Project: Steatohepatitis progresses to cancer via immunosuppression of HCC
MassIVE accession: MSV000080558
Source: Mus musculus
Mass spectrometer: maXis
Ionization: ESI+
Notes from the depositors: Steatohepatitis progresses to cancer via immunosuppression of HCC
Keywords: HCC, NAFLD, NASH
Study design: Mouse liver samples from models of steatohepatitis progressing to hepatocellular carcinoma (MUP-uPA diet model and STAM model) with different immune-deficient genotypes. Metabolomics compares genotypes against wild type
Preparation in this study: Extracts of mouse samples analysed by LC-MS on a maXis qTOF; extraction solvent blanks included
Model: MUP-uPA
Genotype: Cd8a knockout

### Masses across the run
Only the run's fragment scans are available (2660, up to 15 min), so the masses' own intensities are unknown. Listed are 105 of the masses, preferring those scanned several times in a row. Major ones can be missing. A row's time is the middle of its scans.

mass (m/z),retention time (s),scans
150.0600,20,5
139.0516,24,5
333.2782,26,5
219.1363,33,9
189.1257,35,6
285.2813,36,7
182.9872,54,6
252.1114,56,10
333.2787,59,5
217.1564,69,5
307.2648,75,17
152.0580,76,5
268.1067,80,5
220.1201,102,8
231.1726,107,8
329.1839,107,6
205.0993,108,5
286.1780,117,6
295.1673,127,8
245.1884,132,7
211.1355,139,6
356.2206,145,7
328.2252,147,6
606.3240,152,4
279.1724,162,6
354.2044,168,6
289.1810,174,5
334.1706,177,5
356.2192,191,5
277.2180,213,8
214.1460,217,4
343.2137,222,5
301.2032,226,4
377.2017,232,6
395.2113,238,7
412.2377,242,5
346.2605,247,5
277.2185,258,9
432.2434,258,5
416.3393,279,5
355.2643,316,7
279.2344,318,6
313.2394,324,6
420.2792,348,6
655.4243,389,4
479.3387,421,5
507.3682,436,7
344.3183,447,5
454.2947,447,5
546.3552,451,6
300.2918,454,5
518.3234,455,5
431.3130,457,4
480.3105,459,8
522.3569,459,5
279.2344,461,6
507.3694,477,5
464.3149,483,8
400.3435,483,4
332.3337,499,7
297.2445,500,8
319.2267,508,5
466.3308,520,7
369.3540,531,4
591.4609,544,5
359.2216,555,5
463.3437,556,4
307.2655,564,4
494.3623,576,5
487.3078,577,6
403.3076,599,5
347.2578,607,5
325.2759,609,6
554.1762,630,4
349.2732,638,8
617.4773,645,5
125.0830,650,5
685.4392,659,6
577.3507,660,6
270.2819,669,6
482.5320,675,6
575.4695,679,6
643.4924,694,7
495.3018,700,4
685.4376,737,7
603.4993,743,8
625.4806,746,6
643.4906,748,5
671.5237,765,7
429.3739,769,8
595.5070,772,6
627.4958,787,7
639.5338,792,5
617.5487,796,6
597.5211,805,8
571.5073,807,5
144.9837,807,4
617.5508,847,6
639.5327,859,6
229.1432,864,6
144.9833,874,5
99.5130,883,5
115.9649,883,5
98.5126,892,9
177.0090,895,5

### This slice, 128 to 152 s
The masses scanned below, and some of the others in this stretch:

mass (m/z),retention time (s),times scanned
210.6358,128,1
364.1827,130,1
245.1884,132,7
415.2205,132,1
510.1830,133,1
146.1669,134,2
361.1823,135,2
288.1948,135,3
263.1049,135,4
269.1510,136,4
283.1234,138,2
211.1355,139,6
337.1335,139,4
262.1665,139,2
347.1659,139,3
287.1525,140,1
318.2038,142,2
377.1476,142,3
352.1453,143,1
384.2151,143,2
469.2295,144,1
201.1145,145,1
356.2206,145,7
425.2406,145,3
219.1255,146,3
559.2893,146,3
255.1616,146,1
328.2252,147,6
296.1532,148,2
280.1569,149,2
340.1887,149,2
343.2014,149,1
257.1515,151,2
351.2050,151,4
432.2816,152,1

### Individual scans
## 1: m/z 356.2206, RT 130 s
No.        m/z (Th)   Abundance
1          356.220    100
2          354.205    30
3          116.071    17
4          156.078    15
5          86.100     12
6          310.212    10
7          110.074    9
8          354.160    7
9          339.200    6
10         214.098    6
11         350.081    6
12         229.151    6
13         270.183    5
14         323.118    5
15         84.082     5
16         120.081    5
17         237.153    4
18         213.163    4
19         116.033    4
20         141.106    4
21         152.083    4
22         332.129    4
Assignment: Tentative composition C17H30N3O5+. This scan alone may not settle the call.

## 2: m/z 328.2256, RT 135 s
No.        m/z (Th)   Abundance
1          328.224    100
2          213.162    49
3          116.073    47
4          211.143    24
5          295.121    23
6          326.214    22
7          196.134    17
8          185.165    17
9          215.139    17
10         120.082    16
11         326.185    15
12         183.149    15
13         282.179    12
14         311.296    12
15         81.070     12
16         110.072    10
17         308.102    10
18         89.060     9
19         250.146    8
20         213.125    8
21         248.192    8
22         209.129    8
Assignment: Likely formula C16H29N3O4 ([M+H]+, ion C16H30N3O4+). This scan alone may not settle the call. Confidence 0.90.
Possible structures for C16H29N3O4 [M+H]+ (probability):
- Ile-Val-Pro, CCC(C)C(N)C(=O)NC(C(=O)N1CCCC1C(=O)O)C(C)C (0.07)
- Leu-Val-Pro, CC(C)CC(N)C(=O)NC(C(=O)N1CCCC1C(=O)O)C(C)C (0.05)
- none of these (0.88)
Annotated peaks:
- 81.070 = C6H9+
- 110.072 = C5H8N3+
- 120.082 = C8H10N+
- 183.149 = C10H19N2O+
- 185.165 = C10H21N2O+
- 196.134 = C11H18NO2+
- 209.129 = C11H17N2O2+
- 211.143 = C11H19N2O2+
- 213.162 = C11H21N2O2+
- 215.139 = C10H19N2O3+
- 250.146 = C14H20NO3+
- 282.179 = C14H24N3O3+ loss of C2H6O
- 328.224 = C16H30N3O4+ (precursor)

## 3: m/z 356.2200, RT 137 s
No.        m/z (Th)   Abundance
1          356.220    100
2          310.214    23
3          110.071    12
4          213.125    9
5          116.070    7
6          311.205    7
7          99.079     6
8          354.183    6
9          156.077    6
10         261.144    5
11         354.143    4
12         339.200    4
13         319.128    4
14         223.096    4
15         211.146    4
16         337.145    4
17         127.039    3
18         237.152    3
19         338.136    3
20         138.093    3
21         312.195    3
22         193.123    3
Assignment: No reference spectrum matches. Formula candidates: C17H30N3O5+, score 0.11. Losses from the precursor: CH2O2 to 310.214. Fragments with one fitting formula: 138.093 C8H12NO+, 116.070 C5H10NO2+.

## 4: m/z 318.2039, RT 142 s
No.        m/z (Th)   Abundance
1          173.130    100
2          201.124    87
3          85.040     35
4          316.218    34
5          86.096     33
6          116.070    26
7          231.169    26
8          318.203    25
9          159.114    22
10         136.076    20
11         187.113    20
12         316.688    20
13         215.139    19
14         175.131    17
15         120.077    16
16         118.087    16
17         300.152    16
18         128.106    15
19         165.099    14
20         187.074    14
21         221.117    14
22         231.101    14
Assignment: Likely formula C14H27N3O5 ([M+H]+, ion C14H28N3O5+). This scan alone may not settle the call. Confidence 0.71.
Possible structures for C14H27N3O5 [M+H]+ (probability):
- Leu-Ser-Val, CC(C)CC(N)C(=O)NC(CO)C(=O)NC(C(=O)O)C(C)C (0.11)
- Ser-Val-Ile, CCC(C)C(NC(=O)C(NC(=O)C(N)CO)C(C)C)C(=O)O (0.09)
- Ile-Ser-Val, CCC(C)C(N)C(=O)NC(CO)C(=O)NC(C(=O)O)C(C)C (0.06)
- Ser-Ile-Val, CCC(C)C(NC(=O)C(N)CO)C(=O)NC(C(=O)O)C(C)C (0.06)
- Val-Ser-Ile, CCC(C)C(NC(=O)C(CO)NC(=O)C(N)C(C)C)C(=O)O (0.05)
- none of these (0.63)
Annotated peaks:
- 85.040 = C3H5N2O+
- 86.096 = C5H12N+
- 116.070 = C5H10NO2+
- 118.087 = C5H12NO2+
- 120.077 = C3H10N3O2+
- 128.106 = C7H14NO+
- 136.076 = C8H10NO+
- 159.114 = C7H15N2O2+
- 173.130 = C13H17+
- 187.113 = C13H15O+
- 201.124 = C9H17N2O3+
- 215.139 = C10H19N2O3+
- 221.117 = C13H17O3+
- 231.169 = C11H23N2O3+ loss of C3H5NO2
- 318.203 = C14H28N3O5+ (precursor)

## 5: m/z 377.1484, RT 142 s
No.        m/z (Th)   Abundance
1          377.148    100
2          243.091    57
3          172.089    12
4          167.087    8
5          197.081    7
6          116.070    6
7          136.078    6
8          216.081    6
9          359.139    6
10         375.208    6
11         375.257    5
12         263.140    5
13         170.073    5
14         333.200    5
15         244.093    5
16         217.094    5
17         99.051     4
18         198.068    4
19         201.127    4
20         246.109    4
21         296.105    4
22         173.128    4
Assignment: [M+H]+ of C17H20N4O6; best candidate, uncertain: Riboflavin, Cc1cc2nc3c(=O)[nH]c(=O)nc-3n(CC(O)C(O)C(O)CO)c2cc1C. Confidence 0.58. Class: Pteridines and derivatives.
Possible structures for C17H20N4O6 [M+H]+ (probability):
- Riboflavin, Cc1cc2nc3c(=O)[nH]c(=O)nc-3n(CC(O)C(O)C(O)CO)c2cc1C (0.58)
- Cc1ccc2c(nc3c(=O)[nH]c(=O)nc-3n2CC(O)C(O)C(O)CO)c1C (0.07)
- none of these (0.35)
Annotated peaks:
- 116.070 = C5H10NO2+
- 167.087 = C13H11+
- 201.127 = C14H17O+
- 216.081 = C16H10N+
- 217.094 = C7H13N4O4+
- 246.109 = C9H16N3O5+
- 263.140 = C14H19N2O3+
- 296.105 = C16H14N3O3+
- 377.148 = C17H21N4O6+ (precursor)

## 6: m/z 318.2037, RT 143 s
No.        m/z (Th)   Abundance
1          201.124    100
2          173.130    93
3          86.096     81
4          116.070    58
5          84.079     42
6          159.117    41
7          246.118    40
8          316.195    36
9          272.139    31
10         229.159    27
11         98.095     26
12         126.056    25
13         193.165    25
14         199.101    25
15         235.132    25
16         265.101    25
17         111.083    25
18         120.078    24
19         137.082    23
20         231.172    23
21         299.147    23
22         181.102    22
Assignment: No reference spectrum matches. No formula scored well. Fragments with one fitting formula: 159.117 C12H15+, 126.056 C6H8NO2+, 116.070 C5H10NO2+, 98.095 C6H12N+, 86.096 C5H12N+, 84.079 C5H10N+. Possible markers: 86.096 (leucine or isoleucine immonium), 84.079 (lysine or pipecolate immonium).

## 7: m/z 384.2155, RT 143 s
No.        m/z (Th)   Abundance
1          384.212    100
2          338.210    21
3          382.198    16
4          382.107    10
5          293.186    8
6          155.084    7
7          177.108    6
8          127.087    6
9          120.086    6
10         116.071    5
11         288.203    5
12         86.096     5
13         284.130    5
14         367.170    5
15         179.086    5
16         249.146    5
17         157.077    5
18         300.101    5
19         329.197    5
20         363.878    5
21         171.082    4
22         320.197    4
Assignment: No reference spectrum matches. No formula scored well. Losses from the precursor: CH2O2 to 338.210, CH2O2 + H2O to 320.197. Fragments with one fitting formula: 116.071 C5H10NO2+, 86.096 C5H12N+. Possible markers: 86.096 (leucine or isoleucine immonium).

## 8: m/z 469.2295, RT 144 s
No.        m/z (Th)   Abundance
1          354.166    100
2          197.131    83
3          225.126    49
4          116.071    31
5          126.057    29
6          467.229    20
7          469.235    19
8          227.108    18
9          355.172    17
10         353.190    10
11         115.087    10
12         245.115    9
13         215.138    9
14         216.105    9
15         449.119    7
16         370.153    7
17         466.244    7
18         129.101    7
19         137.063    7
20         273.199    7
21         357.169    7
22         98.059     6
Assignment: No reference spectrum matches. No formula scored well. Fragments with one fitting formula: 116.071 C5H10NO2+, 115.087 C5H11N2O+.

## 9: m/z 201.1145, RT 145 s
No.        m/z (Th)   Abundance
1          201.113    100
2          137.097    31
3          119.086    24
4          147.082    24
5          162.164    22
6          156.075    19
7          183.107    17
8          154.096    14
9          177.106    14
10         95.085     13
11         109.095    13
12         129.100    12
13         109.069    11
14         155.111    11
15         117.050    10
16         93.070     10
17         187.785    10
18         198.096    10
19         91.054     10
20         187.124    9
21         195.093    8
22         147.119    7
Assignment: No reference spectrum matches. No formula scored well. Losses from the precursor: 3 H2O to 147.082.

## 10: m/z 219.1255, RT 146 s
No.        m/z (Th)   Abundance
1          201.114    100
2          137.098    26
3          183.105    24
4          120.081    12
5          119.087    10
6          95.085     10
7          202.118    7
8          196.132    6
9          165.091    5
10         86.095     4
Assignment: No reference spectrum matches. Formula candidates: C9H20N2O2P+, score 0.23; C11H15N4O+, score 0.09. Losses from the precursor: H2O to 201.114, 2 H2O to 183.105.

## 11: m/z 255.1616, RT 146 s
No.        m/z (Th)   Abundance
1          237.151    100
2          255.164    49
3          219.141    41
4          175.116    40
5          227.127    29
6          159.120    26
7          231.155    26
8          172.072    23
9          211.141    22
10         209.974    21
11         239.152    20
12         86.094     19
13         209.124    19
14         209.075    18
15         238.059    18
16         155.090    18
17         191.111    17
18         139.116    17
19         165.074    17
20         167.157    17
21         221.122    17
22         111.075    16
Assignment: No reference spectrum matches. No formula scored well. Losses from the precursor: H2O to 237.151, 2 H2O to 219.141.

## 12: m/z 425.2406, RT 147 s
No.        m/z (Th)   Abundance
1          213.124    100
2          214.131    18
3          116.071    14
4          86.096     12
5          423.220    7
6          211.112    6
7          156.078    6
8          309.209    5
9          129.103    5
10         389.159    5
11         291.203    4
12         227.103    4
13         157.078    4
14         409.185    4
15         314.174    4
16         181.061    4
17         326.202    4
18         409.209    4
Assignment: Tentative composition C20H33N4O6+. Confidence 0.58.
Annotated peaks:
- 86.096 = C5H12N+
- 116.071 = C5H10NO2+
- 129.103 = C6H13N2O+
- 181.061 = C8H9N2O3+
- 211.112 = C15H15O+
- 213.124 = C10H17N2O3+
- 227.103 = C10H15N2O4+
- 291.203 = C12H27N4O4+
- 309.209 = C19H25N4+
- 409.209 = C19H29N4O6+ loss of CH4

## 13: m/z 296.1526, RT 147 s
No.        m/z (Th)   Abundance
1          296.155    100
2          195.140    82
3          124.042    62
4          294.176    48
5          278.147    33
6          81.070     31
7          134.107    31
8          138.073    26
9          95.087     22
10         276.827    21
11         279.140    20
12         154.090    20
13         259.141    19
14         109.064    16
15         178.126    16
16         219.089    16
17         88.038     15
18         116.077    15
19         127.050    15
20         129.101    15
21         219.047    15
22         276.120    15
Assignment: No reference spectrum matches. No formula scored well. Fragments with one fitting formula: 95.087 C7H11+, 88.038 C3H6NO2+.

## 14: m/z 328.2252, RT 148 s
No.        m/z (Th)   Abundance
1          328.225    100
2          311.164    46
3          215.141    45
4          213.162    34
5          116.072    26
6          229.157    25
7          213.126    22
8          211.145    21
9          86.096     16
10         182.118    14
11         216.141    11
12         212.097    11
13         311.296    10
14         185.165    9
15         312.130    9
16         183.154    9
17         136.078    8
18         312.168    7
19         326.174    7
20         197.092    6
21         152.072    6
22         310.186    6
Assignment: Likely formula C16H29N3O4 ([M+H]+, ion C16H30N3O4+). This scan alone may not settle the call. Confidence 0.87.
Annotated peaks:
- 86.096 = C5H12N+
- 116.072 = C5H10NO2+
- 152.072 = C8H10NO2+
- 182.118 = C10H16NO2+
- 185.165 = C10H21N2O+
- 197.092 = C9H13N2O3+
- 211.145 = C11H19N2O2+
- 328.225 = C16H30N3O4+ (precursor)

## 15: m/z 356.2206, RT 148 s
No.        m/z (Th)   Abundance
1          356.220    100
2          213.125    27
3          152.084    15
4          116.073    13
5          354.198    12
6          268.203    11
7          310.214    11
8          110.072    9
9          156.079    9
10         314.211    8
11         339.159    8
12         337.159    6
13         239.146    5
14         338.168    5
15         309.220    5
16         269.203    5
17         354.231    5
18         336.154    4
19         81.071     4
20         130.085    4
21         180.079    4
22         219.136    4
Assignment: Tentative composition C17H30N3O5+. This scan alone may not settle the call. Confidence 0.72.
Annotated peaks:
- 81.071 = C6H9+
- 130.085 = C6H12NO2+
- 156.079 = C11H10N+
- 180.079 = C13H10N+
- 268.203 = C14H26N3O2+ loss of C3H4O3
- 310.214 = C16H28N3O3+ loss of CH2O2
- 356.220 = C17H30N3O5+ (precursor)

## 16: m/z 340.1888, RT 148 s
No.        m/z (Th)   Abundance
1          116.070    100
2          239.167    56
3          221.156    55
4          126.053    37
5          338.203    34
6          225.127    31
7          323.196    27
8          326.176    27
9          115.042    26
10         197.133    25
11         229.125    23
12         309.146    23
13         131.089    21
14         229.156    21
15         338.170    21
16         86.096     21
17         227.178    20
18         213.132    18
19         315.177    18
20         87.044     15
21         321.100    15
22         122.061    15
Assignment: Tentative composition C16H26N3O5+. This spectrum alone may not be enough to confirm it. Confidence 0.64.
Annotated peaks:
- 86.096 = C5H12N+
- 87.044 = C4H7O2+
- 116.070 = C5H10NO2+
- 122.061 = C7H8NO+
- 126.053 = C6H8NO2+
- 197.133 = C15H17+
- 221.156 = C14H21O2+
- 229.156 = C11H21N2O3+
- 309.146 = C15H21N2O5+ loss of CH5N

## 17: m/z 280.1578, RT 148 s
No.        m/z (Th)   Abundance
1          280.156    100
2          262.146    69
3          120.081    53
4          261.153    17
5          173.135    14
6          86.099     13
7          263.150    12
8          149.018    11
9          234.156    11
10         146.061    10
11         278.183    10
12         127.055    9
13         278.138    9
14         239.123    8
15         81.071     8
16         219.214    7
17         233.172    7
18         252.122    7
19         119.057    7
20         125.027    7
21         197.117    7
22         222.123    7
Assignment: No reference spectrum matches. Formula candidates: C12H26NO4S+, score 0.29. Losses from the precursor: H2O to 262.146. Fragments with one fitting formula: 120.081 C8H10N+, 81.071 C6H9+. Possible markers: 120.081 (phenylalanine immonium).

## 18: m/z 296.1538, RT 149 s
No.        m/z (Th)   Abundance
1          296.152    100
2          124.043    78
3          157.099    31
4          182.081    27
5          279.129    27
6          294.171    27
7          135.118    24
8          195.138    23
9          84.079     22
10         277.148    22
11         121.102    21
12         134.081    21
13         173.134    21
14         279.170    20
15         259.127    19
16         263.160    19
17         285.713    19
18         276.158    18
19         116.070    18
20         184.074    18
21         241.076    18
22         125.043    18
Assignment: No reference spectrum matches. Formula candidates: C12H26NO5S+, score 0.08. Fragments with one fitting formula: 135.118 C10H15+, 134.081 C5H12NO3+, 121.102 C9H13+, 116.070 C5H10NO2+, 84.079 C5H10N+. Possible markers: 84.079 (lysine or pipecolate immonium).

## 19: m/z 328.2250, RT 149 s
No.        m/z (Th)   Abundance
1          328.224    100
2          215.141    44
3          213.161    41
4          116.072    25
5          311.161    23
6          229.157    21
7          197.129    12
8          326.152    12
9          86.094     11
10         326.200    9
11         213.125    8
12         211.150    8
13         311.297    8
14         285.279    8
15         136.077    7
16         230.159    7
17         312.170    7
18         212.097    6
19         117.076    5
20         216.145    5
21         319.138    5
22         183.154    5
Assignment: Likely formula C16H29N3O4 ([M+H]+, ion C16H30N3O4+). This scan alone may not settle the call. Confidence 0.93.
Annotated peaks:
- 116.072 = C5H10NO2+
- 136.077 = C8H10NO+
- 197.129 = C10H17N2O2+
- 213.161 = C11H21N2O2+
- 328.224 = C16H30N3O4+ (precursor)

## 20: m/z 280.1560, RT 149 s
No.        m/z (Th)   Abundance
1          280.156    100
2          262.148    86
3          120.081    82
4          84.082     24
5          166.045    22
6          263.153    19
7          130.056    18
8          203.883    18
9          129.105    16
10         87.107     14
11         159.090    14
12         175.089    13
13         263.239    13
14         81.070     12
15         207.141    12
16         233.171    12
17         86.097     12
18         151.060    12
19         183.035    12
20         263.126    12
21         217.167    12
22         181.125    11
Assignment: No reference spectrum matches. Formula candidates: C12H26NO4S+, score 0.53. The first would be C12H25NO4S as [M+H]+. Assuming C12H26NO4S+: fragment formulas: 262.148 C12H24NO3S+, 207.141 C10H23O2S+, 120.081 C8H10N+, 86.097 C5H12N+, 84.082 C5H10N+, 81.070 C6H9+.

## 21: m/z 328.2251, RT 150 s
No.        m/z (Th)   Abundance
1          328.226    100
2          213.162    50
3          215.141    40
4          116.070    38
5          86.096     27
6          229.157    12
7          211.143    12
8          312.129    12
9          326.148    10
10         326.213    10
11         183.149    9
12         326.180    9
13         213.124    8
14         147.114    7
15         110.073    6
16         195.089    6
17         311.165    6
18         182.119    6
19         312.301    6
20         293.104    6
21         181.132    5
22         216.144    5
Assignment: Likely formula C16H29N3O4 ([M+H]+, ion C16H30N3O4+). This scan alone may not settle the call. Confidence 0.92.
Annotated peaks:
- 86.096 = C5H12N+
- 116.070 = C5H10NO2+
- 147.114 = C6H15N2O2+
- 181.132 = C10H17N2O+
- 182.119 = C10H16NO2+
- 183.149 = C10H19N2O+
- 211.143 = C11H19N2O2+
- 213.124 = C10H17N2O3+
- 328.226 = C16H30N3O4+ (precursor)

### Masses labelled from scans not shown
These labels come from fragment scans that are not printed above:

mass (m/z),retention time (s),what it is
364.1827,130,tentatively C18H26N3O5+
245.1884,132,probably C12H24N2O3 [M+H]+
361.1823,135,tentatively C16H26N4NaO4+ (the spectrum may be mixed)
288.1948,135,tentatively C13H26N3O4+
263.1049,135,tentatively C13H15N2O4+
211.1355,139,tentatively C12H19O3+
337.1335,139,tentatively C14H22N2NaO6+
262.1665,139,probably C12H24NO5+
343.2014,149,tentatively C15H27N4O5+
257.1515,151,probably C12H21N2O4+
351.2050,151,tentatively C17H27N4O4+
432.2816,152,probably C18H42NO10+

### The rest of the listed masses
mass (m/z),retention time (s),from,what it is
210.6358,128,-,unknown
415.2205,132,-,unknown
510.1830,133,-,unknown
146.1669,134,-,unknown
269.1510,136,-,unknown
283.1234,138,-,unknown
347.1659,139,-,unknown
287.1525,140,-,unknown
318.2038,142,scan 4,probably C14H27N3O5 [M+H]+
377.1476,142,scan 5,"tentatively Riboflavin, C17H20N4O6 [M+H]+"
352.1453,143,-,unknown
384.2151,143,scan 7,unknown
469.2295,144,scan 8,unknown
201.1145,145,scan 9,unknown
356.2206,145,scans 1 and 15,tentatively C17H30N3O5+
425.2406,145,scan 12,tentatively C20H33N4O6+
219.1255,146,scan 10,unknown
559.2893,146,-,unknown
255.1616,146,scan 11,unknown
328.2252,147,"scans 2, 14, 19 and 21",probably C16H29N3O4 [M+H]+
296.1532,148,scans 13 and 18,unknown
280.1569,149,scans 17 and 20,unknown
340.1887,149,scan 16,tentatively C16H26N3O5+